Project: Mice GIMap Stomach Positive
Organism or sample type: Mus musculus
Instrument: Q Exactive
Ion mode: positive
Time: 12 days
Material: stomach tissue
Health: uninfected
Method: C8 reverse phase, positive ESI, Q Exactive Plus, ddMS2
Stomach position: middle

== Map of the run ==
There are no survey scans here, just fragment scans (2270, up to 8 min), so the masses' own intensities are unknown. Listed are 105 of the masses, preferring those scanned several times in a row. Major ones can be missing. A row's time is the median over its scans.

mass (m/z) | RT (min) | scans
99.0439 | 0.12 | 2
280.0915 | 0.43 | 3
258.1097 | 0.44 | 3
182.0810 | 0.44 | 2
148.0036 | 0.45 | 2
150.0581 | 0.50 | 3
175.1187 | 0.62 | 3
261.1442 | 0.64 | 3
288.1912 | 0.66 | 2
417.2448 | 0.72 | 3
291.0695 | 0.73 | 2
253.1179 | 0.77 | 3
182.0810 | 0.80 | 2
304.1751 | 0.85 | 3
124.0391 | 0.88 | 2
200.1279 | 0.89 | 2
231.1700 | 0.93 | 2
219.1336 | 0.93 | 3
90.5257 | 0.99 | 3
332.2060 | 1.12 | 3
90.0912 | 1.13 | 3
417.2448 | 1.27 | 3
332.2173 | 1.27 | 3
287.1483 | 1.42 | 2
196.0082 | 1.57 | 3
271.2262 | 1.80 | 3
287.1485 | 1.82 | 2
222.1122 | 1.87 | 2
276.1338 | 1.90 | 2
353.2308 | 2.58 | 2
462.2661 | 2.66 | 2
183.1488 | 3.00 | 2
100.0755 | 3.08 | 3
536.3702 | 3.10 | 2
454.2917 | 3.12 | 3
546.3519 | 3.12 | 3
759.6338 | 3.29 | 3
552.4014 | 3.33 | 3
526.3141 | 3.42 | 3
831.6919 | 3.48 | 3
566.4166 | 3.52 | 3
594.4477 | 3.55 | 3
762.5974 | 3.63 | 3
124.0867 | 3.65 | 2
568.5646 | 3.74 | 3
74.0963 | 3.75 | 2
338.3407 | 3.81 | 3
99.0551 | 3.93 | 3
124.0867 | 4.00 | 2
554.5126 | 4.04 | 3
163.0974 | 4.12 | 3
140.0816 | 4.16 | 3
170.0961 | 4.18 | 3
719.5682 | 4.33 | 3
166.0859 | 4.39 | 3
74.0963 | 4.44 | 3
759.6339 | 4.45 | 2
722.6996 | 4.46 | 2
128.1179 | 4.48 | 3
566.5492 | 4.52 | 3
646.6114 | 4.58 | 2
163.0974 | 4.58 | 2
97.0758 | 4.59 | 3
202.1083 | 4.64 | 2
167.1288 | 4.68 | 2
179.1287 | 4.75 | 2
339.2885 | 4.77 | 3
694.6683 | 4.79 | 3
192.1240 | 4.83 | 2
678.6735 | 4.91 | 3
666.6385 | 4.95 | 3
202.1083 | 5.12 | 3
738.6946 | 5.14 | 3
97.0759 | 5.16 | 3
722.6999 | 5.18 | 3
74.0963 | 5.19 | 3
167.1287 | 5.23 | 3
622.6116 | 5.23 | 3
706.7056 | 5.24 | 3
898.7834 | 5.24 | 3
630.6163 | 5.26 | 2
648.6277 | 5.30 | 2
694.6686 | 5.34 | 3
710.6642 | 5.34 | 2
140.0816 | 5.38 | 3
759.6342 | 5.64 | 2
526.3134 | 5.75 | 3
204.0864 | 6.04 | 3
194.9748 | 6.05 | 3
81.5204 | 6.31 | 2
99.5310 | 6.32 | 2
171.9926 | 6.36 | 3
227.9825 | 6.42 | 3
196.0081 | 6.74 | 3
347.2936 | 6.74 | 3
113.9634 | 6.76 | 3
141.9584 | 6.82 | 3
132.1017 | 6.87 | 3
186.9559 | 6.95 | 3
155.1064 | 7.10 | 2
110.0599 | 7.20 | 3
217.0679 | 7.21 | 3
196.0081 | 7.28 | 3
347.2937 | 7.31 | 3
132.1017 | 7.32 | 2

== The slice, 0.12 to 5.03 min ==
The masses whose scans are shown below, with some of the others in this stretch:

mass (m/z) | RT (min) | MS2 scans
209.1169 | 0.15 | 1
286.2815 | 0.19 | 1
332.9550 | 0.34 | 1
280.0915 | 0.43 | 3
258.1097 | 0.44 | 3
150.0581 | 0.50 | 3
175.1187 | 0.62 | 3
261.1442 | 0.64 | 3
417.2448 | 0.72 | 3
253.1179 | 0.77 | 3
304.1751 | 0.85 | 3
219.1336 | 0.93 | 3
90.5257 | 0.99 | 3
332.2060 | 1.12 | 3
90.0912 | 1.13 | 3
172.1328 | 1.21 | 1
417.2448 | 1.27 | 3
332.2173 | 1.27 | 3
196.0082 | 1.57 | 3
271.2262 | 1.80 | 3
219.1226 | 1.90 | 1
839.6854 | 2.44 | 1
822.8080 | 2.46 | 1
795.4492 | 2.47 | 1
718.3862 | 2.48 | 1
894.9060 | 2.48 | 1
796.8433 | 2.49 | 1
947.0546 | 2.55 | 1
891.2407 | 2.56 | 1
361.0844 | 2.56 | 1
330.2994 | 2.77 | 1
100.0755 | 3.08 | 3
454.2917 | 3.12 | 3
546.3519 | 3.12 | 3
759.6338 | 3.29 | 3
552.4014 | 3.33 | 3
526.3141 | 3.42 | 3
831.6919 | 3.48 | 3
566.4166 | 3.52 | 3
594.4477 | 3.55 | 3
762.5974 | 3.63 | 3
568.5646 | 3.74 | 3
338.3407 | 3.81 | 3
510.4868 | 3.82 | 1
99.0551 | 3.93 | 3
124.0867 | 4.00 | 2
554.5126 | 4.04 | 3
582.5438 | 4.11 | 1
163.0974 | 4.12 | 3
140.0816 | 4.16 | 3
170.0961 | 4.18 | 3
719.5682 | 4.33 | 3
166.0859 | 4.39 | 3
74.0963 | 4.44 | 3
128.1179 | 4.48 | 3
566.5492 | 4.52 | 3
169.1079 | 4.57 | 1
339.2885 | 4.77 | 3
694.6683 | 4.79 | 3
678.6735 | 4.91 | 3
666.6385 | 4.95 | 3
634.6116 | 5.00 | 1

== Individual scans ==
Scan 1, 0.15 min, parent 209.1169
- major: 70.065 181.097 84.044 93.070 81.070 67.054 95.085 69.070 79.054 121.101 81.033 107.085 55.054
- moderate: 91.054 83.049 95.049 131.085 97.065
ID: Small ions: 131.085 C10H11+, 121.101 C9H13+, 107.085 C8H11+, 97.065 C6H9O+, 95.085 C7H11+, 95.049 C6H7O+, 93.070 C7H9+, 91.054 C7H7+, 83.049 C5H7O+, 81.070 C6H9+, 81.033 C5H5O+, 79.054 C6H7+, 70.065 C4H8N+, 69.070 C5H9+, 67.054 C5H7+, 55.054 C4H7+. Often a marker: 91.054 (benzyl or tropylium), 70.065 (proline immonium); isomers are possible.

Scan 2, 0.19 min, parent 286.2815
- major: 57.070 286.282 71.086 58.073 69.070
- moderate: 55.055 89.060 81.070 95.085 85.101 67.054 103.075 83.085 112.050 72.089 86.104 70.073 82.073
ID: [M+H]+ of C18H36O2; a weak lead is stearic acid, CCCCCCCCCCCCCCCCCC(=O)O or something close to it. The selected precursor is its M+1 isotope peak. Confidence 0.59.

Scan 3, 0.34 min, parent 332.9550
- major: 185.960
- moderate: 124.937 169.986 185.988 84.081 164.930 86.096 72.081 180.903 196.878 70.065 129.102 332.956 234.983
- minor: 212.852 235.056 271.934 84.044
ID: Small ions: 129.102 C6H13N2O+, 86.096 C5H12N+, 84.081 C5H10N+, 72.081 C4H10N+, 70.065 C4H8N+.

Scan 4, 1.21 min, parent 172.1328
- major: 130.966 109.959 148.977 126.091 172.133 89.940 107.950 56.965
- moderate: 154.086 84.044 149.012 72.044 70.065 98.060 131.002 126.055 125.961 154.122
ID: Ion C9H18NO2+, likely [M+H]+ of C9H17NO2; structure open. Some main peaks are unassigned, so the spectrum may be mixed.

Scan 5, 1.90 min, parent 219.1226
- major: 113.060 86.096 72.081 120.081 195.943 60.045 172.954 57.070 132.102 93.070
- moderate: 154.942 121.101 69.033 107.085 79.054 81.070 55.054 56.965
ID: Mass differences fit C6H10O5 to 57.070. Small ions: 120.081 C8H10N+, 113.060 C6H9O2+, 86.096 C5H12N+, 81.070 C6H9+, 72.081 C4H10N+, 69.033 C4H5O+, 60.045 C2H6NO+, 57.070 C4H9+, 55.054 C4H7+. Often a marker: 120.081 (phenylalanine immonium), 86.096 (leucine or isoleucine immonium); isomers are possible.

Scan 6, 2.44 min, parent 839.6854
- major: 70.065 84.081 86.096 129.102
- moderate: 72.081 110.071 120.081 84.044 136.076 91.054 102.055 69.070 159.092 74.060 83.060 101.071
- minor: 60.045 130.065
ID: Small ions: 159.092 C10H11N2+, 136.076 C8H10NO+, 129.102 C6H13N2O+, 120.081 C8H10N+, 110.071 C5H8N3+, 102.055 C4H8NO2+, 101.071 C4H9N2O+, 91.054 C7H7+, 86.096 C5H12N+, 84.081 C5H10N+, 84.044 C4H6NO+, 83.060 C4H7N2+, 74.060 C3H8NO+, 72.081 C4H10N+, 70.065 C4H8N+, 69.070 C5H9+. Often a marker: 120.081 (phenylalanine immonium), 110.071 (histidine immonium), 86.096 (leucine or isoleucine immonium); isomers are possible.

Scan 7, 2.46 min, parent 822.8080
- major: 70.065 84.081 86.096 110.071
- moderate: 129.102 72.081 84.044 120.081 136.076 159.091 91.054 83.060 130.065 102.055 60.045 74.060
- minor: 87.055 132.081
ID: Small ions: 159.091 C10H11N2+, 136.076 C8H10NO+, 130.065 C9H8N+, 129.102 C6H13N2O+, 120.081 C8H10N+, 110.071 C5H8N3+, 102.055 C4H8NO2+, 91.054 C7H7+, 86.096 C5H12N+, 84.081 C5H10N+, 84.044 C4H6NO+, 83.060 C4H7N2+, 74.060 C3H8NO+, 72.081 C4H10N+, 70.065 C4H8N+, 60.045 C2H6NO+. Often a marker: 136.076 (tyrosine immonium), 120.081 (phenylalanine immonium), 110.071 (histidine immonium); isomers are possible.

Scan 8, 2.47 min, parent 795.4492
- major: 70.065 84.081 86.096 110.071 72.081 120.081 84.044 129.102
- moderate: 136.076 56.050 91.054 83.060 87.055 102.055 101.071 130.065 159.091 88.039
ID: Small ions: 159.091 C10H11N2+, 136.076 C8H10NO+, 130.065 C9H8N+, 129.102 C6H13N2O+, 120.081 C8H10N+, 110.071 C5H8N3+, 102.055 C4H8NO2+, 101.071 C4H9N2O+, 91.054 C7H7+, 88.039 C3H6NO2+, 87.055 C3H7N2O+, 86.096 C5H12N+, 84.081 C5H10N+, 84.044 C4H6NO+, 83.060 C4H7N2+, 72.081 C4H10N+, 70.065 C4H8N+, 56.050 C3H6N+. Often a marker: 136.076 (tyrosine immonium), 120.081 (phenylalanine immonium), 110.071 (histidine immonium); isomers are possible.

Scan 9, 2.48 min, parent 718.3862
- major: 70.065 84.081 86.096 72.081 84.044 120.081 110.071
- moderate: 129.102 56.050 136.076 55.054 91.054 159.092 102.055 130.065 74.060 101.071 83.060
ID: Small ions: 159.092 C10H11N2+, 136.076 C8H10NO+, 130.065 C9H8N+, 129.102 C6H13N2O+, 120.081 C8H10N+, 110.071 C5H8N3+, 102.055 C4H8NO2+, 101.071 C4H9N2O+, 91.054 C7H7+, 86.096 C5H12N+, 84.081 C5H10N+, 84.044 C4H6NO+, 83.060 C4H7N2+, 74.060 C3H8NO+, 72.081 C4H10N+, 70.065 C4H8N+, 56.050 C3H6N+, 55.054 C4H7+. Often a marker: 136.076 (tyrosine immonium), 120.081 (phenylalanine immonium), 110.071 (histidine immonium); isomers are possible.

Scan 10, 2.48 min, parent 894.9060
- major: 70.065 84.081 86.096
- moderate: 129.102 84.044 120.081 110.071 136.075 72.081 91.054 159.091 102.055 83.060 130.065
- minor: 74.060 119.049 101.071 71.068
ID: Small ions: 159.091 C10H11N2+, 136.075 C8H10NO+, 130.065 C9H8N+, 129.102 C6H13N2O+, 120.081 C8H10N+, 110.071 C5H8N3+, 102.055 C4H8NO2+, 91.054 C7H7+, 86.096 C5H12N+, 84.081 C5H10N+, 84.044 C4H6NO+, 83.060 C4H7N2+, 72.081 C4H10N+, 70.065 C4H8N+. Often a marker: 136.075 (tyrosine immonium), 120.081 (phenylalanine immonium), 110.071 (histidine immonium); isomers are possible.

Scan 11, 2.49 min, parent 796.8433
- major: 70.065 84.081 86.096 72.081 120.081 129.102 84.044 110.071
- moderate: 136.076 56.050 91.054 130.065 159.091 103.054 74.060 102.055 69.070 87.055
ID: Small ions: 159.091 C10H11N2+, 136.076 C8H10NO+, 130.065 C9H8N+, 129.102 C6H13N2O+, 120.081 C8H10N+, 110.071 C5H8N3+, 103.054 C8H7+, 102.055 C4H8NO2+, 91.054 C7H7+, 87.055 C3H7N2O+, 86.096 C5H12N+, 84.081 C5H10N+, 84.044 C4H6NO+, 74.060 C3H8NO+, 72.081 C4H10N+, 70.065 C4H8N+, 69.070 C5H9+, 56.050 C3H6N+. Often a marker: 136.076 (tyrosine immonium), 120.081 (phenylalanine immonium), 110.071 (histidine immonium); isomers are possible.

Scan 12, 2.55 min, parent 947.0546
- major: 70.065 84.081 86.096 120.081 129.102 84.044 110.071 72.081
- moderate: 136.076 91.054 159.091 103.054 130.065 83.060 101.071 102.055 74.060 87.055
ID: Small ions: 159.091 C10H11N2+, 136.076 C8H10NO+, 130.065 C9H8N+, 129.102 C6H13N2O+, 120.081 C8H10N+, 110.071 C5H8N3+, 103.054 C8H7+, 102.055 C4H8NO2+, 101.071 C4H9N2O+, 91.054 C7H7+, 87.055 C3H7N2O+, 86.096 C5H12N+, 84.081 C5H10N+, 84.044 C4H6NO+, 83.060 C4H7N2+, 74.060 C3H8NO+, 72.081 C4H10N+, 70.065 C4H8N+. Often a marker: 136.076 (tyrosine immonium), 120.081 (phenylalanine immonium), 110.071 (histidine immonium); isomers are possible.

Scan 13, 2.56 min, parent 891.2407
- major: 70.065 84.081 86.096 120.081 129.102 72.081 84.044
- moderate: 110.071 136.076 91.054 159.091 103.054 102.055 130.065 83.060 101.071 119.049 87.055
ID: Small ions: 159.091 C10H11N2+, 136.076 C8H10NO+, 130.065 C9H8N+, 129.102 C6H13N2O+, 120.081 C8H10N+, 110.071 C5H8N3+, 103.054 C8H7+, 102.055 C4H8NO2+, 101.071 C4H9N2O+, 91.054 C7H7+, 87.055 C3H7N2O+, 86.096 C5H12N+, 84.081 C5H10N+, 84.044 C4H6NO+, 83.060 C4H7N2+, 72.081 C4H10N+, 70.065 C4H8N+. Often a marker: 136.076 (tyrosine immonium), 120.081 (phenylalanine immonium), 110.071 (histidine immonium); isomers are possible.

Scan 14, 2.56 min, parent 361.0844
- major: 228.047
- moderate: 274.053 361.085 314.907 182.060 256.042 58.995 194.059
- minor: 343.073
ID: Tentative formulas, best first: C17H17N2O5S+, score 0.84. If right, neutral C17H16N2O5S, [M+H]+. Under C17H17N2O5S+: fragments: 274.053 C14H12NO3S+, 256.042 C14H10NO2S+, 228.047 C13H10NOS+, 194.059 C13H8NO+, 182.060 C12H8NO+, 58.995 C2H3S+.

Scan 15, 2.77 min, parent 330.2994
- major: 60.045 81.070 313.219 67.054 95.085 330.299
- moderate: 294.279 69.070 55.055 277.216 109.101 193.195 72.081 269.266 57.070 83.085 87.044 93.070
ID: Ion C19H40NO3+, likely [M+H]+ of C19H39NO3; structure open. Confidence 0.89.
Chance of each structure for C19H39NO3 [M+H]+: Penaresidin A, CCC(C)C(O)CCCCCCCCCCC1NC(CO)C1O (6%); CCC(C)CC(O)CCCCCCCCCC1NC(CO)C1O (4%); not listed (90%)
Peaks: m/z 55.055 C4H7+; m/z 57.070 C4H9+; m/z 60.045 C2H6NO+; m/z 67.054 C5H7+; m/z 69.070 C5H9+; m/z 72.081 C4H10N+; m/z 81.070 C6H9+; m/z 83.085 C6H11+; m/z 87.044 C4H7O2+; m/z 93.070 C7H9+; m/z 95.085 C7H11+; m/z 109.101 C8H13+; m/z 294.279 C19H36NO+ (loss of 2 H2O); m/z 330.299 C19H40NO3+ precursor

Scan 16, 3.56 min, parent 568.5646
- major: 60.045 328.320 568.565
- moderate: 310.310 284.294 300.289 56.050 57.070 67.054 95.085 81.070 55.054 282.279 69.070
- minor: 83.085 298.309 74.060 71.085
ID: Tentative composition C36H74NO3+. Confidence 0.89.
Peaks: m/z 55.054 C4H7+; m/z 56.050 C3H6N+; m/z 57.070 C4H9+; m/z 60.045 C2H6NO+; m/z 67.054 C5H7+; m/z 69.070 C5H9+; m/z 74.060 C3H8NO+; m/z 81.070 C6H9+; m/z 83.085 C6H11+; m/z 95.085 C7H11+; m/z 282.279 C18H36NO+; m/z 284.294 C18H38NO+; m/z 298.309 C19H40NO+; m/z 300.289 C18H38NO2+; m/z 310.310 C20H40NO+; m/z 328.320 C20H42NO2+; m/z 568.565 C36H74NO3+ precursor

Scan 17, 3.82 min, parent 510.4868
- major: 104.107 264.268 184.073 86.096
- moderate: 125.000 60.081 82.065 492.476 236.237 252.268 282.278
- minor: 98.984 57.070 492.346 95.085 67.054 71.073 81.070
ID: Fragments are those of a ceramide. Mass fits Cer 18:1;O2/14:0, C32H63NO3, as [M+H]+.
Peaks: m/z 57.070 C4H9+; m/z 67.054 C5H7+; m/z 82.065 C5H8N+; m/z 95.085 C7H11+; m/z 236.237 C16H30N+; m/z 252.268 C17H34N+; m/z 264.268 C18H34N+; m/z 282.278 C18H36NO+; m/z 492.476 C32H62NO2+ (loss of H2O)

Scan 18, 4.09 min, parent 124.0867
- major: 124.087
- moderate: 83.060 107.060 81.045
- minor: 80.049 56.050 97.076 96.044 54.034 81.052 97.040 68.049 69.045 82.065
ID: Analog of 5-methylcytosine (Cc1cnc(=O)[nH]c1N); mass difference -1.9793, +CH2 -O. Likely C6H9N3, observed as [M+H]+. Treat the relationship as a lead only.
Peaks: m/z 54.034 C3H4N+ (loss of C3H6N2); m/z 56.050 C3H6N+ (loss of C3H4N2); m/z 69.045 C3H5N2+ (loss of C3H5N); m/z 80.049 C5H6N+ (loss of CH4N2); m/z 81.045 C4H5N2+ (loss of C2H5N); m/z 83.060 C4H7N2+ (loss of C2H3N); m/z 107.060 C6H7N2+ (loss of NH3); m/z 124.087 C6H10N3+ precursor

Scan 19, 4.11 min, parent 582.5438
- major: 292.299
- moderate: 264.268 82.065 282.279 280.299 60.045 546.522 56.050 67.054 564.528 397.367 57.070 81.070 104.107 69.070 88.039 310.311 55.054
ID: Ion formula C36H72NO4+; adduct and structure open. Confidence 1.00.
Peaks: m/z 55.054 C4H7+; m/z 56.050 C3H6N+; m/z 57.070 C4H9+; m/z 60.045 C2H6NO+; m/z 67.054 C5H7+; m/z 69.070 C5H9+; m/z 81.070 C6H9+; m/z 82.065 C5H8N+; m/z 88.039 C3H6NO2+; m/z 104.107 C5H14NO+; m/z 264.268 C18H34N+; m/z 280.299 C19H38N+; m/z 282.279 C18H36NO+; m/z 292.299 C20H38N+; m/z 310.311 C20H40NO+; m/z 397.367 C25H49O3+; m/z 546.522 C36H68NO2+ (loss of 2 H2O)

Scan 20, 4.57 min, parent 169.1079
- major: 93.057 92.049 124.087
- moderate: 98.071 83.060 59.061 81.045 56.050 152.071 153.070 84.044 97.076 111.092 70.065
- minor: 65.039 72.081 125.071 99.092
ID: Tentative composition C7H13N4O+. Confidence 0.85.
Peaks: m/z 56.050 C3H6N+; m/z 59.061 C2H7N2+; m/z 65.039 C5H5+; m/z 70.065 C4H8N+ (loss of C3H5N3O); m/z 72.081 C4H10N+ (loss of C3H3N3O); m/z 81.045 C4H5N2+ (loss of C3H8N2O); m/z 83.060 C4H7N2+ (loss of C3H6N2O); m/z 84.044 C4H6NO+ (loss of C3H7N3); m/z 92.049 C6H6N+ (loss of CH7N3O); m/z 93.057 C6H7N+•; m/z 97.076 C5H9N2+ (loss of C2H4N2O); m/z 98.071 C4H8N3+ (loss of C3H5NO); m/z 111.092 C6H11N2+ (loss of CH2N2O); m/z 124.087 C6H10N3+ (loss of CH3NO)

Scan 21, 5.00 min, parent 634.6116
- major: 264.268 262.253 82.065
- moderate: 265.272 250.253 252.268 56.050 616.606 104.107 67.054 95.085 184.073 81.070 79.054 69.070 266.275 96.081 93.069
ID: Lipid: Cer 41:2;O2 (C41H79NO3, [M+H]+).
Peaks: m/z 56.050 C3H6N+; m/z 67.054 C5H7+; m/z 69.070 C5H9+; m/z 79.054 C6H7+; m/z 81.070 C6H9+; m/z 82.065 C5H8N+; m/z 93.069 C7H9+; m/z 95.085 C7H11+; m/z 96.081 C6H10N+; m/z 250.253 C17H32N+; m/z 252.268 C17H34N+; m/z 262.253 C18H32N+; m/z 264.268 C18H34N+

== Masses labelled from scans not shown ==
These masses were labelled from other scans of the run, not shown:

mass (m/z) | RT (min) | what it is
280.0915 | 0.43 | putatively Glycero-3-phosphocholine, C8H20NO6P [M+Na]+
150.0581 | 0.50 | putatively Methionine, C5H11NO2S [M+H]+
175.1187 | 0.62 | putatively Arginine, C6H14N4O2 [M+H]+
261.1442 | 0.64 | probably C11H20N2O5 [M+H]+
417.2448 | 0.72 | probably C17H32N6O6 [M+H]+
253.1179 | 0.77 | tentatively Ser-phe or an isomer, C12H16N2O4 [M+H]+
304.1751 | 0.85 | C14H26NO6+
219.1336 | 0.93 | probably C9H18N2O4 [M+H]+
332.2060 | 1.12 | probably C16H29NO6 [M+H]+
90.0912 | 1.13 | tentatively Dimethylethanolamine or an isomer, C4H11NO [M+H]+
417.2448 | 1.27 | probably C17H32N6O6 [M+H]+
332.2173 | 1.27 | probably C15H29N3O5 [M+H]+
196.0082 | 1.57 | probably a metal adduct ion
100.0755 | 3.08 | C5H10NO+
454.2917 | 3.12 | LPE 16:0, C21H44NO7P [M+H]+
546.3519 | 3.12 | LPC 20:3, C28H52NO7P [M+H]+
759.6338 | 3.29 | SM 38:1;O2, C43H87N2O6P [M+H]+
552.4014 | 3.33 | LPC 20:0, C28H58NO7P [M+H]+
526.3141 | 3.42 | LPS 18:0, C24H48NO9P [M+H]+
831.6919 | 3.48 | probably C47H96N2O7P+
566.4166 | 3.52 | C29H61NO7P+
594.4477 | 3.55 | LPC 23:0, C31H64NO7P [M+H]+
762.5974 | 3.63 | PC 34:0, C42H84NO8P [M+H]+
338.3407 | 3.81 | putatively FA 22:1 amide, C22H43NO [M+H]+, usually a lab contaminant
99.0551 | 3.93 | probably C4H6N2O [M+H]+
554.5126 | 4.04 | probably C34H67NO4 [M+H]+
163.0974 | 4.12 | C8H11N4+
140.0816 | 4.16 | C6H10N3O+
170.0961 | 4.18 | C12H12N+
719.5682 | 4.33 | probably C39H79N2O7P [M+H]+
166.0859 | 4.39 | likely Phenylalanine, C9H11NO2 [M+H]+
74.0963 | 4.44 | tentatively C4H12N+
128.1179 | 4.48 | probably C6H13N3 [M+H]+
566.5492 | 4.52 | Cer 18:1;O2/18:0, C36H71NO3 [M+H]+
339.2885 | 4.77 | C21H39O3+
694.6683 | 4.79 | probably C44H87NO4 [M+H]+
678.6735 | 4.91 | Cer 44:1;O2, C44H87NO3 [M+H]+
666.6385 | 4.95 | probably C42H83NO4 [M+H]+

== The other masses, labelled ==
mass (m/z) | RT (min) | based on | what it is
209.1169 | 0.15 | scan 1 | unlabelled
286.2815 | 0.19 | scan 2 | perhaps an isotope peak of C18H37O2+
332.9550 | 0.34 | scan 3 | unlabelled
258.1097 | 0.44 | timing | probably [M+H]+ of the molecule that gives 280.0915 (putatively Glycero-3-phosphocholine)
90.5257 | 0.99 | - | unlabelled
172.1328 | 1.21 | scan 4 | probably C9H17NO2 [M+H]+ (the spectrum may be mixed)
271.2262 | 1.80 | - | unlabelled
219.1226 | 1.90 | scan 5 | unlabelled
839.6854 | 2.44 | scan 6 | unlabelled
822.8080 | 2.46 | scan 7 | unlabelled
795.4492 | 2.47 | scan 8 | unlabelled
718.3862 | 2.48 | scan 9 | unlabelled
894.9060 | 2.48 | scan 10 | unlabelled
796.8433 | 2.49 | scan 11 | unlabelled
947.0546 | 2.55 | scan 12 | unlabelled
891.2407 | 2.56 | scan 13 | unlabelled
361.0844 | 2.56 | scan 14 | unlabelled
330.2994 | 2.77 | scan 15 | probably C19H39NO3 [M+H]+
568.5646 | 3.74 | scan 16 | tentatively C36H74NO3+
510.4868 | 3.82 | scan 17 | Cer 18:1;O2/14:0, C32H63NO3 [M+H]+
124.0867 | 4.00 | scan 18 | probably C6H9N3 [M+H]+
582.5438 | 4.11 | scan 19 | C36H72NO4+
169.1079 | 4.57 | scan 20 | tentatively C7H13N4O+
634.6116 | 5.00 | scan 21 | Cer 41:2;O2, C41H79NO3 [M+H]+

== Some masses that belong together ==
- At 0.43 min, 2 masses probably come from one molecule, putatively Glycero-3-phosphocholine (C8H20NO6P): 280.0915 [M+Na]+ and 258.1097 [M+H]+.